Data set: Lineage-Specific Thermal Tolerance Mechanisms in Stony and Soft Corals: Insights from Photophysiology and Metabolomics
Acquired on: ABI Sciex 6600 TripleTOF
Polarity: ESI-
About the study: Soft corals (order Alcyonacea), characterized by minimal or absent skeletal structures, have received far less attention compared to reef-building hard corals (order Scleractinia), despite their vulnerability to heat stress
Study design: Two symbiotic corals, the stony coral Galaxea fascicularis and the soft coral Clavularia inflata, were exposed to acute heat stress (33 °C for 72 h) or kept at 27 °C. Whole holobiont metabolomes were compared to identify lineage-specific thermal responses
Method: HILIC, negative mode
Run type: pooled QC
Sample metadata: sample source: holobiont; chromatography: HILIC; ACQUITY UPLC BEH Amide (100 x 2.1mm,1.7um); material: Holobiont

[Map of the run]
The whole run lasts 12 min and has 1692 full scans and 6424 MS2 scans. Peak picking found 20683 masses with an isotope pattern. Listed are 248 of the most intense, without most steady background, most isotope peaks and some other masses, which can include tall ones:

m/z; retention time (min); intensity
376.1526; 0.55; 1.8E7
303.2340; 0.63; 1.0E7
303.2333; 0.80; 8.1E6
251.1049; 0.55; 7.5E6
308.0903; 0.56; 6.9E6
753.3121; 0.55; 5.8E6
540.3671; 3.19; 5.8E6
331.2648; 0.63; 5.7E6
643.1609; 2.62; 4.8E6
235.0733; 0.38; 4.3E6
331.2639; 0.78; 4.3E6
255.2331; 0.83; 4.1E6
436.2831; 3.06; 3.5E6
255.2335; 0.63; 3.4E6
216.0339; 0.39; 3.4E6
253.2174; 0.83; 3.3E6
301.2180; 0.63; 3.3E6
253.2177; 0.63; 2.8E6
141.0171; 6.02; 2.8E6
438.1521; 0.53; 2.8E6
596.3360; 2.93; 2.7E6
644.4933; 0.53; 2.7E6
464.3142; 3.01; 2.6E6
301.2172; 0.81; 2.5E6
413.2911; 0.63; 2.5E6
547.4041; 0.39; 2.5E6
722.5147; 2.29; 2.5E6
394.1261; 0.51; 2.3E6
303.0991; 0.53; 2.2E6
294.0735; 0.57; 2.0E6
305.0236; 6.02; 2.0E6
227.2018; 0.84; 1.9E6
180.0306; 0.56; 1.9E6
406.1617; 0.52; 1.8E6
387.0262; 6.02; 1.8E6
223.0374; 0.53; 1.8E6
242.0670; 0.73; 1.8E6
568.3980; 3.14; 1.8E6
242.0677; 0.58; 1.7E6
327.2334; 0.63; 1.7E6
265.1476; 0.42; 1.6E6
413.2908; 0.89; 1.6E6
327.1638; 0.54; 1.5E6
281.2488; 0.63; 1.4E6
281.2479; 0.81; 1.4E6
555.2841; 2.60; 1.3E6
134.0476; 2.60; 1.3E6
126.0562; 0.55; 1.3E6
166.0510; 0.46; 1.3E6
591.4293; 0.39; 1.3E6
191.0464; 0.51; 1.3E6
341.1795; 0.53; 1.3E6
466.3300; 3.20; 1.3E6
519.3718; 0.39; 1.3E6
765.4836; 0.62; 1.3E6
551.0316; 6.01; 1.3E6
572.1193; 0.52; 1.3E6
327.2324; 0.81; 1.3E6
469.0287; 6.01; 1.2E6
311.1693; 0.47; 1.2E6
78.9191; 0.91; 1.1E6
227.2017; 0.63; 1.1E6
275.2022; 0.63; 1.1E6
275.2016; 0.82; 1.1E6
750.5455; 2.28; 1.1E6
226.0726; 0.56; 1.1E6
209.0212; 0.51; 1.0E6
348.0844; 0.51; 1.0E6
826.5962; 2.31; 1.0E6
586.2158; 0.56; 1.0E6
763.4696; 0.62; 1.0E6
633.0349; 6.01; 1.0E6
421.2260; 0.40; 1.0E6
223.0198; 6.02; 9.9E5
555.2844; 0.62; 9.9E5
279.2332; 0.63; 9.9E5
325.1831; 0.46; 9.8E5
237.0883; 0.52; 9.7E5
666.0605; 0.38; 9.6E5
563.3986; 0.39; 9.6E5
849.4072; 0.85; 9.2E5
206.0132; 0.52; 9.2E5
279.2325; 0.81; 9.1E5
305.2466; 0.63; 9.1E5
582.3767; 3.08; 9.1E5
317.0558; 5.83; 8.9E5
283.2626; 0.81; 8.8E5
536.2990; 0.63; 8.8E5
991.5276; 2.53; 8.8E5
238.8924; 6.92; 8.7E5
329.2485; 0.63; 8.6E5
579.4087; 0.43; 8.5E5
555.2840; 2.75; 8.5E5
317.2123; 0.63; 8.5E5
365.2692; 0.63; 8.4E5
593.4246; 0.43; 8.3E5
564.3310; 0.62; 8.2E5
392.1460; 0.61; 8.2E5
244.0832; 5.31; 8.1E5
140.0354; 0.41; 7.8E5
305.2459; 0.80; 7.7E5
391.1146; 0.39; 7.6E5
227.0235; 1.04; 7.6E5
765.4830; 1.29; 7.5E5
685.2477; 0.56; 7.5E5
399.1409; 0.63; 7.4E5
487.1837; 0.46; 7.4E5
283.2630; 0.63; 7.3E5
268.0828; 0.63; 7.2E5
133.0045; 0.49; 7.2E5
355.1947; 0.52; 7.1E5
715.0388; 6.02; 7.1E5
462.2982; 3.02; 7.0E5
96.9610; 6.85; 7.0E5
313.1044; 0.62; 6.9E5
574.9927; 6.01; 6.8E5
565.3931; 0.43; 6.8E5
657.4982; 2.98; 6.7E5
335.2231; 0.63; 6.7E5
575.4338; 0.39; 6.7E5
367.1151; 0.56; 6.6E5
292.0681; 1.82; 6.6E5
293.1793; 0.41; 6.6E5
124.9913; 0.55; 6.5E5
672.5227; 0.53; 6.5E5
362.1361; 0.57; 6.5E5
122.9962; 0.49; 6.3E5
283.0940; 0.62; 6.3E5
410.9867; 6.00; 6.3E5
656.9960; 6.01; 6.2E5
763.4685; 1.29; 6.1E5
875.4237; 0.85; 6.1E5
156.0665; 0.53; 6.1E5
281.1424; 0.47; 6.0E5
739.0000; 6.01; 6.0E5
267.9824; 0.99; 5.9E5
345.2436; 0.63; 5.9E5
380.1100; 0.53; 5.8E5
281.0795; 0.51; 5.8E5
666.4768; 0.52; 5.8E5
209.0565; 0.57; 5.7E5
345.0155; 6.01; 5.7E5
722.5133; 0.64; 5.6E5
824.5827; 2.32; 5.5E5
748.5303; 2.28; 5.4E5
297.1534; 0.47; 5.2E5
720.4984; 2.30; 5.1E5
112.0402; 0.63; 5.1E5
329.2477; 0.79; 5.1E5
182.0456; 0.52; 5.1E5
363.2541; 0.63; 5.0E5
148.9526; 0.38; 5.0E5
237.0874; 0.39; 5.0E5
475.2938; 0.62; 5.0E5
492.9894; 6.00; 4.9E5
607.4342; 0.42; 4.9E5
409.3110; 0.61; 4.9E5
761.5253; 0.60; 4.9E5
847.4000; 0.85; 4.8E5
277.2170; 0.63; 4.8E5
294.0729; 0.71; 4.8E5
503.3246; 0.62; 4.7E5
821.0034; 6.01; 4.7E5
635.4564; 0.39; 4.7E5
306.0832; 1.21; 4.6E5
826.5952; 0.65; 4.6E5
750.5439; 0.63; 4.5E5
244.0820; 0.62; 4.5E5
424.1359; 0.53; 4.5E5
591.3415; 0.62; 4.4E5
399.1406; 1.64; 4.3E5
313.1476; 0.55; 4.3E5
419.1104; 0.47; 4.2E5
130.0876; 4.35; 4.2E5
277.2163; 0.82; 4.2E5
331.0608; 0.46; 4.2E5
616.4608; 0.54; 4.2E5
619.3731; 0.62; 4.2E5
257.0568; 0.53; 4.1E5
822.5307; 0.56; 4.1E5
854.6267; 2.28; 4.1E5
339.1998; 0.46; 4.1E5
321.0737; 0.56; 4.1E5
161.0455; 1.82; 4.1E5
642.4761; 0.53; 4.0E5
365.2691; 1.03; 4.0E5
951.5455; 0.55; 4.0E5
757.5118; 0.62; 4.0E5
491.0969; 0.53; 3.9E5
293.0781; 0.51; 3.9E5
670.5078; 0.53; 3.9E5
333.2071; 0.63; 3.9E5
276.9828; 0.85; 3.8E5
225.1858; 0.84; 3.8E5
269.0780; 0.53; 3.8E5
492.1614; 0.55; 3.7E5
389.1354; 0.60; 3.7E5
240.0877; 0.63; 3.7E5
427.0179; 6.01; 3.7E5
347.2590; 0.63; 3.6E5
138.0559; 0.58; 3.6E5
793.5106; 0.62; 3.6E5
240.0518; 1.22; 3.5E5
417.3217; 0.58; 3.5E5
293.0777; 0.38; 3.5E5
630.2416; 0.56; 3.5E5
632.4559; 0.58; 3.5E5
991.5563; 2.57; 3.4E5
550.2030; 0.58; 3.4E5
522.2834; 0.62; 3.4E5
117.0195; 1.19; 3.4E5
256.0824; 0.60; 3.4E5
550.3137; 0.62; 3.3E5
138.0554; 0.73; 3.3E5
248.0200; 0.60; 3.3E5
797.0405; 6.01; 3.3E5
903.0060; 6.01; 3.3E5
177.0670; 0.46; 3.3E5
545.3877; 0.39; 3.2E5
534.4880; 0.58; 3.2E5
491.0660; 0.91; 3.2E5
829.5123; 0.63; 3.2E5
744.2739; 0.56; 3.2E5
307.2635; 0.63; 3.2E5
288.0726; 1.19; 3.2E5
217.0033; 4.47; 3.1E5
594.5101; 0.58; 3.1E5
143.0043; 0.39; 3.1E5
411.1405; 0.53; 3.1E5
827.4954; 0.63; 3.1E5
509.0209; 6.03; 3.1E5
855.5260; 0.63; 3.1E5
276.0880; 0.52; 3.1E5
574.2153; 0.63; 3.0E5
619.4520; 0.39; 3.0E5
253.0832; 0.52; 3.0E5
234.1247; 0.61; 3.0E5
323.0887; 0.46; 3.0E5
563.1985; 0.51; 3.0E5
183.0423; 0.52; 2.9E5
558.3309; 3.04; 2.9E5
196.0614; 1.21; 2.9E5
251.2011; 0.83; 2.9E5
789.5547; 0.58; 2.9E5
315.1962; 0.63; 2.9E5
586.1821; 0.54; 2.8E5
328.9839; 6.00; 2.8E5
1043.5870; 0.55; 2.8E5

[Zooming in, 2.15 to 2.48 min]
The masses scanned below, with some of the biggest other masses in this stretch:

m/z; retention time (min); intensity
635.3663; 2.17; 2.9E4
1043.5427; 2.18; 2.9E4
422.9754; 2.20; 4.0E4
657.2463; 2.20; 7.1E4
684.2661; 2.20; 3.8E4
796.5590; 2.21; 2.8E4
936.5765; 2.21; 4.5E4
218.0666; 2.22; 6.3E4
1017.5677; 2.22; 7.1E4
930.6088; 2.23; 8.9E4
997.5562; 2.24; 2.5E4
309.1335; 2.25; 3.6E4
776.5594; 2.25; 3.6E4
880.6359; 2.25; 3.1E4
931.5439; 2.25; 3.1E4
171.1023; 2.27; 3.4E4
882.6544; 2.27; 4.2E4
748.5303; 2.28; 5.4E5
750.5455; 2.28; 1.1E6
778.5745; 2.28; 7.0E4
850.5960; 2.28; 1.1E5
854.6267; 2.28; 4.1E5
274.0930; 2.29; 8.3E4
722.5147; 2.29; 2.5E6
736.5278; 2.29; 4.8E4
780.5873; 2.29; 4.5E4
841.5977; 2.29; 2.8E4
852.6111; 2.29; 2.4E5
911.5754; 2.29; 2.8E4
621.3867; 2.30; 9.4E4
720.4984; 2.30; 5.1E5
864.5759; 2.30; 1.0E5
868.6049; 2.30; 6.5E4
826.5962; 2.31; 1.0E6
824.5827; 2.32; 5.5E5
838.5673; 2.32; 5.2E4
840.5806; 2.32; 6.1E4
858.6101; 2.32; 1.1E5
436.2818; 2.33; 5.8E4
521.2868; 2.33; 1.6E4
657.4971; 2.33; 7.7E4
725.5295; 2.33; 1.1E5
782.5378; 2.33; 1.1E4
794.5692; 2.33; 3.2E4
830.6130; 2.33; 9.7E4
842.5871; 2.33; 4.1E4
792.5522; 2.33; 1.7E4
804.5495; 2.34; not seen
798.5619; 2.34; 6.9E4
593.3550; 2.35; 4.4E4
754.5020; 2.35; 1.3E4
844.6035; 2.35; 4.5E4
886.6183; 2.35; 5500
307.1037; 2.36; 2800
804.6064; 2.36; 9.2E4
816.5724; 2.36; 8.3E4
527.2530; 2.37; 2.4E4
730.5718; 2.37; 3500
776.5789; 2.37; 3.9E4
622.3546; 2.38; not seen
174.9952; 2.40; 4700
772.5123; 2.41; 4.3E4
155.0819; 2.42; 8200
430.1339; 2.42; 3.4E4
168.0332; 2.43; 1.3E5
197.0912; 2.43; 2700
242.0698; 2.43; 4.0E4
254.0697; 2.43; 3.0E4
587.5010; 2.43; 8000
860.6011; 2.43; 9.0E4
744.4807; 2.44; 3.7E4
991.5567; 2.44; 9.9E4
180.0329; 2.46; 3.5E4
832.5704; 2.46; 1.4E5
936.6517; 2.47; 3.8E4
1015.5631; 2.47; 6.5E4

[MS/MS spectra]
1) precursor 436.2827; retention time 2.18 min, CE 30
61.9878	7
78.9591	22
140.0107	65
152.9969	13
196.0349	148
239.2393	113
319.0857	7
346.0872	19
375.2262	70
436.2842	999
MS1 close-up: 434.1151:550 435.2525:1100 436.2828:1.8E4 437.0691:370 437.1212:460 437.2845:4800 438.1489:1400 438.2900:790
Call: Composition C21H43NO6P-; not identified further. Estimated probability 1.00.
Annotated peaks: 78.9591 = O3P-; 140.0107 = C2H7NO4P-; 152.9969 = C3H6O5P-; 239.2393 = C16H31O- (C5H12NO5P lost); 375.2262 = C19H36O5P- (C2H7NO lost); 436.2842 = C21H43NO6P- precursor

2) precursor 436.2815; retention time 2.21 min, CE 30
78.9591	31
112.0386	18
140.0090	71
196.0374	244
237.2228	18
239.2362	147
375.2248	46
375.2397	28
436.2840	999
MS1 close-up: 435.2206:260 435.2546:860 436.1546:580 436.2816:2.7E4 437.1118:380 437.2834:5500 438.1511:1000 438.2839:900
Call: Composition C21H43NO6P-; not identified further. Estimated probability 1.00. Class: Glycerophospholipids.
Annotated peaks: 78.9591 = O3P-; 112.0386 = C5H6NO2-; 196.0374 = C5H11NO5P-; 237.2228 = C16H29O- (C5H14NO5P lost); 239.2362 = C16H31O- (C5H12NO5P lost); 436.2840 = C21H43NO6P- precursor

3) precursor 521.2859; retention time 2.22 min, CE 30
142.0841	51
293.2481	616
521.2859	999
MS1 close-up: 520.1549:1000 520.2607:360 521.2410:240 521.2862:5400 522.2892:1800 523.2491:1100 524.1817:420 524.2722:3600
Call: Tentatively the lipid LPG 19:2 (C25H47O9P, [M-H]-). A better scan would help confirm this. Estimated probability 0.61.
Annotated peaks: 293.2481 = C19H33O2-; 521.2859 = C25H46O9P- precursor

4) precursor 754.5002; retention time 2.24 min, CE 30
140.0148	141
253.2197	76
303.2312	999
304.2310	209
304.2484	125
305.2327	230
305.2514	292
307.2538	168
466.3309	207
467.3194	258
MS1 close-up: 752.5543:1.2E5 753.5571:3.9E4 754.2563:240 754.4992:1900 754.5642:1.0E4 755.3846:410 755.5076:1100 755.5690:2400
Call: Probably PE 36:4;O, C41H74NO9P, as [M-H]-. A better scan would help confirm this. Estimated probability 0.75. The spectrum may be mixed.
Annotated peaks: 303.2312 = C20H31O2-; 304.2484 = C16H34NO4-; 305.2327 = C16H33O5-; 466.3309 = C23H49NO6P-

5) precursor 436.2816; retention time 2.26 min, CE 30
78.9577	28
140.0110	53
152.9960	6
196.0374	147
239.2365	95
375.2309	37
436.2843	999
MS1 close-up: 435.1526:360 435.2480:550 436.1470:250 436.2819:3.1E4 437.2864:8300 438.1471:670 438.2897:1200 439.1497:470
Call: Composition C21H43NO6P-; not identified further. Estimated probability 1.00.
Annotated peaks: 78.9577 = O3P-; 140.0110 = C2H7NO4P-; 152.9960 = C3H6O5P-; 196.0374 = C5H11NO5P-; 239.2365 = C16H31O- (C5H12NO5P lost); 375.2309 = C19H36O5P- (C2H7NO lost); 436.2843 = C21H43NO6P- precursor

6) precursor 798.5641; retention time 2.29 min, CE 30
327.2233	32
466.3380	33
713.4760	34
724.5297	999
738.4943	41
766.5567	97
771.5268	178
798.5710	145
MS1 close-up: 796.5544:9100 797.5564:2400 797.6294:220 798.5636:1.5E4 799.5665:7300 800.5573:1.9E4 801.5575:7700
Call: Composition C44H81NO9P-; not identified further. Estimated probability 0.97. Class: Glycerophospholipids.

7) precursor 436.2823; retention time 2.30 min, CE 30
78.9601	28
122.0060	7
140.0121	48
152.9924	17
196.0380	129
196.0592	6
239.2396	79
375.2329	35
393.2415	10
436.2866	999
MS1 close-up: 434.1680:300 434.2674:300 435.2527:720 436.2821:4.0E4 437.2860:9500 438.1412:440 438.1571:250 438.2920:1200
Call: Composition C21H43NO6P-; not identified further. Estimated probability 1.00.
Annotated peaks: 78.9601 = O3P-; 140.0121 = C2H7NO4P-; 239.2396 = C16H31O- (C5H12NO5P lost); 375.2329 = C19H36O5P- (C2H7NO lost); 393.2415 = C19H38O6P- (C2H5N lost); 436.2866 = C21H43NO6P- precursor

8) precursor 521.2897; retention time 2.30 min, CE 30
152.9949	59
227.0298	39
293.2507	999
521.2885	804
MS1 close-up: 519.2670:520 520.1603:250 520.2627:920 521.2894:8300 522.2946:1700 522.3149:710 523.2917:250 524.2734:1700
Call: lysophosphatidylglycerol; LPG 19:2; C25H47O9P; [M-H]-.
Annotated peaks: 152.9949 = C3H6O5P-; 293.2507 = C19H33O2-; 521.2885 = C25H46O9P- precursor

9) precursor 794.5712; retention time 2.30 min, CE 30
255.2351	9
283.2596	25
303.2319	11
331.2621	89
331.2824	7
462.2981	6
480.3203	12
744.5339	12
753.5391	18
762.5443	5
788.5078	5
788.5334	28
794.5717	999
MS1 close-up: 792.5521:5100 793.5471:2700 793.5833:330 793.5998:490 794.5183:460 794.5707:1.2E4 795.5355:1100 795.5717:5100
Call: Ion C45H81NO8P-, likely [M-H]- of C45H82NO8P; structure open. A better scan would help confirm this. Estimated probability 0.77.
Annotated peaks: 303.2319 = C20H31O2-; 331.2621 = C22H35O2-; 331.2824 = C19H39O4-; 462.2981 = C23H45NO6P-; 753.5391 = C43H78O8P- (C2H3N lost); 762.5443 = C44H77NO7P- (CH4O lost); 794.5717 = C45H81NO8P- precursor

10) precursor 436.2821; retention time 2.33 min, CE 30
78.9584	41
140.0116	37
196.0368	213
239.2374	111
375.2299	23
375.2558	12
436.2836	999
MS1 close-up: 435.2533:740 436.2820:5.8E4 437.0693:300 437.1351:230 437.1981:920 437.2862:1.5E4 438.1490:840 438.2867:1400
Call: Composition C21H43NO6P-; not identified further. Estimated probability 1.00.
Annotated peaks: 78.9584 = O3P-; 140.0116 = C2H7NO4P-; 196.0368 = C5H11NO5P-; 239.2374 = C16H31O- (C5H12NO5P lost); 375.2299 = C19H36O5P- (C2H7NO lost); 436.2836 = C21H43NO6P- precursor

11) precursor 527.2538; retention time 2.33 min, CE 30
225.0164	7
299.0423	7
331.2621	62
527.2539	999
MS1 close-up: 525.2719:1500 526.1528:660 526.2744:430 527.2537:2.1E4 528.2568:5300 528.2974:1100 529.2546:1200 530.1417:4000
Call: Probably SQMG 14:0, C23H44O11S, as [M-H]-. A better scan would help confirm this. Estimated probability 0.79.
Annotated peaks: 299.0423 = C9H15O9S-; 331.2621 = C22H35O2-; 527.2539 = C23H43O11S- precursor

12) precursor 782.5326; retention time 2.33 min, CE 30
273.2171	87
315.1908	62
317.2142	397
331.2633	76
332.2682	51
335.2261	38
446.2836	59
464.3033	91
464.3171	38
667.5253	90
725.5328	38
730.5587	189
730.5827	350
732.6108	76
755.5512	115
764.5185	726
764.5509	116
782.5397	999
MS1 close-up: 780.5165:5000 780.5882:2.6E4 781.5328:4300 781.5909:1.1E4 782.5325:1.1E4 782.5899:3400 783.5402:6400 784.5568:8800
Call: Ion formula probably C43H77NO9P-.
Annotated peaks: 315.1908 = C13H32O6P-; 331.2633 = C22H35O2-; 464.3033 = C26H42NO6-; 464.3171 = C23H47NO6P-; 764.5185 = C43H75NO8P- (H2O lost); 782.5397 = C43H77NO9P- precursor

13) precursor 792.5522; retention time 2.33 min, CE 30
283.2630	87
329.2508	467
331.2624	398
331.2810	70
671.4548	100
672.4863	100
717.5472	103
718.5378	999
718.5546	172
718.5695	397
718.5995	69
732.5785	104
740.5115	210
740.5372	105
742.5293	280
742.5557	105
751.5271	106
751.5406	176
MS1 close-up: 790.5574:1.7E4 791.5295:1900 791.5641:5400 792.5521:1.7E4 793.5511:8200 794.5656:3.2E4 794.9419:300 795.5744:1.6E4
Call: Ion formula probably C45H79NO8P-.

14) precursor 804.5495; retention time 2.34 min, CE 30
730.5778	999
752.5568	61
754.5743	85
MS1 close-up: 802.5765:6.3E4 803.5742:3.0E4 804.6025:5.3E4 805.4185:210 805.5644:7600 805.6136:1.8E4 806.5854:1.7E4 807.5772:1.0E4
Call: Ion formula probably C46H79NO8P-.

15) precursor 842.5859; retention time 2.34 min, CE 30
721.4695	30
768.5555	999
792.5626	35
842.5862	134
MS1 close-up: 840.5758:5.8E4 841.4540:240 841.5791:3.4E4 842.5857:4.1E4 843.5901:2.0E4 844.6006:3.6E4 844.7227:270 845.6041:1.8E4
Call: Ion C46H85NO10P-, likely [M+CH3COO]- of C44H82NO8P; structure open. Estimated probability 0.88.

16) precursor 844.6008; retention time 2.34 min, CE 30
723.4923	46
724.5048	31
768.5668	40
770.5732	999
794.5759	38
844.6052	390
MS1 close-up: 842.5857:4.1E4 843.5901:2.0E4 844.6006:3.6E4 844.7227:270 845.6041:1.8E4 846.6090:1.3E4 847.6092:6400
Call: Ion formula probably C46H87NO10P-.

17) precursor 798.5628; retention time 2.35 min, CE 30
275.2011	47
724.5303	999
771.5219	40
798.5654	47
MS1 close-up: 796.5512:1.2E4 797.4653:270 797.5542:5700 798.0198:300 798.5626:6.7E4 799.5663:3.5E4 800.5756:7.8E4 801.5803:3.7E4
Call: Ion formula probably C42H82NNaO9P-. This ion alone may not settle the call.

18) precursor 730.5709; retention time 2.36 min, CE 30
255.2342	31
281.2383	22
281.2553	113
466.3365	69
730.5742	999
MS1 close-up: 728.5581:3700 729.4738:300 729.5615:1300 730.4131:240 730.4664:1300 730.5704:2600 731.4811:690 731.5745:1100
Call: Ion formula probably C41H81NO7P-. A better scan would help confirm this.

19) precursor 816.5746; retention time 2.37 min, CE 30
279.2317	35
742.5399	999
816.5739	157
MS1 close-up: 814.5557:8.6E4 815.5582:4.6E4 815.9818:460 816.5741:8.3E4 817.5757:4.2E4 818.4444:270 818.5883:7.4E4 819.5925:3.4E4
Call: Lipid PC 34:2 (C42H80NO8P, [M+CH3COO]-); chains and positions are not fixed. Estimated probability 0.95.

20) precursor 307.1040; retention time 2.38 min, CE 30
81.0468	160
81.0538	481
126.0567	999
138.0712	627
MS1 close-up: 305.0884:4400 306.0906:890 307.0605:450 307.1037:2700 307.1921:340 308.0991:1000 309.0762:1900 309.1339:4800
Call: Ion formula probably C12H19O9-. A better scan would help confirm this. Much of the strong signal is not assigned to this ion.

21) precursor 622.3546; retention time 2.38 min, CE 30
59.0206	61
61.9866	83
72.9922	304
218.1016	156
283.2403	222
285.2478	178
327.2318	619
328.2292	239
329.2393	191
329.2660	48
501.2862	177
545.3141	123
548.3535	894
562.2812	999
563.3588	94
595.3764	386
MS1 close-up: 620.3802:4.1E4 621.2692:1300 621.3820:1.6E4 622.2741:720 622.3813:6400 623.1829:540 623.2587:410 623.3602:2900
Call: Losses from the precursor: C2H2O3 to 548.3535. By mass alone: 72.9922 C2HO3-. No formula scored well. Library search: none.

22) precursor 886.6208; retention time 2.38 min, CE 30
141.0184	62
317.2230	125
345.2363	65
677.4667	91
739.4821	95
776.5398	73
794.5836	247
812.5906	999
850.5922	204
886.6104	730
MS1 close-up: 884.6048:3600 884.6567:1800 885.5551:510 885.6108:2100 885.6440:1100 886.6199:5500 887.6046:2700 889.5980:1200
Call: Ion formula probably C48H89NO11P-. This ion alone may not settle the call.

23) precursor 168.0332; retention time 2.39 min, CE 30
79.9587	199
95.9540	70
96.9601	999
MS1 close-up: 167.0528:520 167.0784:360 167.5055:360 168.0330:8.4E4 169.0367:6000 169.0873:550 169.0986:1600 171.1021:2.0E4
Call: Ion C4H10NO4S-, likely [M-H]- of C4H11NO4S; structure open. Estimated probability 1.00.
Possible structures for C4H11NO4S [M-H]- (probability): [2-(dimethylamino)ethoxy]sulfonic acid, CN(C)CCOS(=O)(=O)O (18%); 2-(ethylamino)ethyl hydrogen sulfate, CCNCCOS(=O)(=O)O (7%); (2-amino-2-methylpropyl) hydrogen sulfate, CC(C)(N)COS(=O)(=O)O (3%); other (72%)
Annotated peaks: 96.9601 = HO4S- (C4H9N lost)

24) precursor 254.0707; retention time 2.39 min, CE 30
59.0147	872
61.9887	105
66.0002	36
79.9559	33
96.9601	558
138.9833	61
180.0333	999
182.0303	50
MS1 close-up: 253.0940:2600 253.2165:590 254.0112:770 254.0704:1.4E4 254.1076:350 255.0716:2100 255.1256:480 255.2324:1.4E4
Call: Ion formula probably C8H16NO6S-. This ion alone may not settle the call. Estimated probability 0.53.
Annotated peaks: 59.0147 = C2H3O2- (C6H13NO4S lost); 96.9601 = HO4S- (C8H15NO2 lost); 180.0333 = C5H10NO4S- (C3H6O2 lost)

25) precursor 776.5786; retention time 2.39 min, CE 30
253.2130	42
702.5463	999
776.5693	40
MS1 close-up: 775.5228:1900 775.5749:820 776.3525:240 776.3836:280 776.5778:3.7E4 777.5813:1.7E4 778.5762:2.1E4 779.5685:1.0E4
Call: Ion C42H83NO9P-, likely [M+CH3COO]- of C40H80NO7P; structure open. Estimated probability 0.92.

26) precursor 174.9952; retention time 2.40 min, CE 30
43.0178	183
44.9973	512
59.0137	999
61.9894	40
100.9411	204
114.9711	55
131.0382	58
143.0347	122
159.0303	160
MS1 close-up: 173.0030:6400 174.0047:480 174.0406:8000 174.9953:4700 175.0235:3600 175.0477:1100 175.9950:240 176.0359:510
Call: No formula scored well. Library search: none. The spectrum may be mixed.

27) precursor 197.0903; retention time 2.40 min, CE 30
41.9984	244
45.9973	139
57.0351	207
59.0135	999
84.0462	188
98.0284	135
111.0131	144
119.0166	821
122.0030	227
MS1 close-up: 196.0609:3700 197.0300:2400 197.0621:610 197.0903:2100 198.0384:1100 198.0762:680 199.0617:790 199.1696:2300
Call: By mass alone: 84.0462 C4H6NO-, 59.0135 C2H3O2-, 57.0351 C3H5O-. No formula scored well. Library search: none. The spectrum may be mixed.

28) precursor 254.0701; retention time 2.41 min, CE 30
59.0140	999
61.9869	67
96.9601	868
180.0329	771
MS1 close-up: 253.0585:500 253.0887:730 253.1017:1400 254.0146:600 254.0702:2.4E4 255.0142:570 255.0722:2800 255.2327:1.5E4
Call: Ion formula probably C8H16NO6S-. This ion alone may not settle the call. Estimated probability 0.54.
Annotated peaks: 59.0140 = C2H3O2- (C6H13NO4S lost); 96.9601 = HO4S- (C8H15NO2 lost); 180.0329 = C5H10NO4S- (C3H6O2 lost)

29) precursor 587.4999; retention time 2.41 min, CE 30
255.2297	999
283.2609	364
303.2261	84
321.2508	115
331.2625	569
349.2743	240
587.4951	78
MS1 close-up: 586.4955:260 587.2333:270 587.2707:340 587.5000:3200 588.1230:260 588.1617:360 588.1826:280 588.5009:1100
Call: Composition C38H67O4-; not identified further. Estimated probability 0.98.
Annotated peaks: 283.2609 = C18H35O2-; 331.2625 = C22H35O2-; 349.2743 = C22H37O3-

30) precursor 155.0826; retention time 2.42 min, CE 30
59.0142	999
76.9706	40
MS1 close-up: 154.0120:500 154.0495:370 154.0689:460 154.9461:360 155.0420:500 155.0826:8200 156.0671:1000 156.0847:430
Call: Composition C7H11N2O2-; not identified further. Estimated probability 0.97.
Annotated peaks: 59.0142 = C2H3O2- (C5H8N2 lost)

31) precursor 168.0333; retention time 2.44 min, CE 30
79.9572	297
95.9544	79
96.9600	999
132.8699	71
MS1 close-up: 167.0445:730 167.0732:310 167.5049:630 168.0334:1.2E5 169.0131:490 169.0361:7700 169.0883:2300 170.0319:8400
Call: Ion C4H10NO4S-, likely [M-H]- of C4H11NO4S; structure open. Estimated probability 1.00.
Possible structures for C4H11NO4S [M-H]- (probability): [2-(dimethylamino)ethoxy]sulfonic acid, CN(C)CCOS(=O)(=O)O (18%); 2-(ethylamino)ethyl hydrogen sulfate, CCNCCOS(=O)(=O)O (7%); (2-amino-2-methylpropyl) hydrogen sulfate, CC(C)(N)COS(=O)(=O)O (3%); other (72%)
Annotated peaks: 96.9600 = HO4S- (C4H9N lost)

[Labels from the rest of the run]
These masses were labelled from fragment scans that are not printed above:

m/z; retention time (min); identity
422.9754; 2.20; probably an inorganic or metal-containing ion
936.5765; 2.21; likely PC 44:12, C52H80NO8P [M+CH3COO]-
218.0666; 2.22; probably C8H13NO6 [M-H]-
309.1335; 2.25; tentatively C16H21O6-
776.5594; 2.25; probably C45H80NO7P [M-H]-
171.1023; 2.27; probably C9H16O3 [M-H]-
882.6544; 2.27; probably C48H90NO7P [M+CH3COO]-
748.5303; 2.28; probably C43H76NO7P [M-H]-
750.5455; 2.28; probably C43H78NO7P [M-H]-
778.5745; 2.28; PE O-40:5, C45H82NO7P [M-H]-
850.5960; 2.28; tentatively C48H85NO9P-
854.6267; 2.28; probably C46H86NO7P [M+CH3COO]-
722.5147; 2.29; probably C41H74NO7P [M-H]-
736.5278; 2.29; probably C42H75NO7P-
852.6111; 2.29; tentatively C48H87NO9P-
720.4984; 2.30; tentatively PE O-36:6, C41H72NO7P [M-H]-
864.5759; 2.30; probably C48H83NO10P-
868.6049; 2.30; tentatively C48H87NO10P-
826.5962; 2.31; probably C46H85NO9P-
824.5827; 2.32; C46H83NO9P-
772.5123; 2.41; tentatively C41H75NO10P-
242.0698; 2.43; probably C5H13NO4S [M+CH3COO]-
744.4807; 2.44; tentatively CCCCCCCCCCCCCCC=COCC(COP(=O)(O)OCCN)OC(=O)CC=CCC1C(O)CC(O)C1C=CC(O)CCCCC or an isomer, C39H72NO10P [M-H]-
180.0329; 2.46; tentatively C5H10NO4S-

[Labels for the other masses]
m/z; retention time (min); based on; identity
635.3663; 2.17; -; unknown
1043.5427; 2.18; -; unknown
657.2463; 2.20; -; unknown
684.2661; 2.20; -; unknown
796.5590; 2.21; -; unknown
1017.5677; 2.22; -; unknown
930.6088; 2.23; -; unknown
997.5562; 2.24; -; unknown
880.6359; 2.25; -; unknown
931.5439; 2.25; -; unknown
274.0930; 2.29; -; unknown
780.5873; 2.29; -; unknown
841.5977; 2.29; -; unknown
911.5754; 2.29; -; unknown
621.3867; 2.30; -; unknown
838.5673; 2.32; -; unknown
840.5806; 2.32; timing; probably [M+HCOO]- of the molecule that gives 794.5692 (C45H82NO8P)
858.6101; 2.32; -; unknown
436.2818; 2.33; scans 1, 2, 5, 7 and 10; C21H43NO6P-
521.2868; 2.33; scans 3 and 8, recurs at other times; LPG 19:2, C25H47O9P [M-H]- (perhaps background, or a peak's tail)
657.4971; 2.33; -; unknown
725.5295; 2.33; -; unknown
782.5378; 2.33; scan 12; tentatively C43H77NO9P-
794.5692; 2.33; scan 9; probably C45H82NO8P [M-H]-
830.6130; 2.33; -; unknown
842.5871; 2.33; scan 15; probably C44H82NO8P [M+CH3COO]-
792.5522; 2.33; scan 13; tentatively C45H79NO8P-
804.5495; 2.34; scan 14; tentatively C46H79NO8P- (not in the survey scan, so doubtful)
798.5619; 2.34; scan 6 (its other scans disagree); C44H81NO9P-
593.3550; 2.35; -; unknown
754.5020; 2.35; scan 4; likely PE 36:4;O, C41H74NO9P [M-H]- (the spectrum may be mixed)
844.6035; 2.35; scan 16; tentatively C46H87NO10P-
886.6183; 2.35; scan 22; tentatively C48H89NO11P-
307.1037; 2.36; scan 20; tentatively C12H19O9- (the spectrum may be mixed)
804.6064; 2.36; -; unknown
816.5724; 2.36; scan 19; PC 34:2, C42H80NO8P [M+CH3COO]-
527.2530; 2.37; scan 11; likely SQMG 14:0, C23H44O11S [M-H]-
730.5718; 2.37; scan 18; tentatively C41H81NO7P-
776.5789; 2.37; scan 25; probably C40H80NO7P [M+CH3COO]-
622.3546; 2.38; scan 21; unknown
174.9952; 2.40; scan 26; unknown
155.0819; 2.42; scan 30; C7H11N2O2-
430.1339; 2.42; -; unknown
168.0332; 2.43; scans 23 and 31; probably C4H11NO4S [M-H]-
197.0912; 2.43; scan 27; unknown
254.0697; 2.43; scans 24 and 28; tentatively C8H16NO6S-
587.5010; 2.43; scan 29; C38H67O4-
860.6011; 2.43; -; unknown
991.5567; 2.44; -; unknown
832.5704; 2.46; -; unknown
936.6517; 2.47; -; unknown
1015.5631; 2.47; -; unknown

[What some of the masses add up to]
- At 2.33 min, 2 masses probably come from one molecule, C45H82NO8P: 794.5692 [M-H]- and 840.5806 [M+HCOO]-.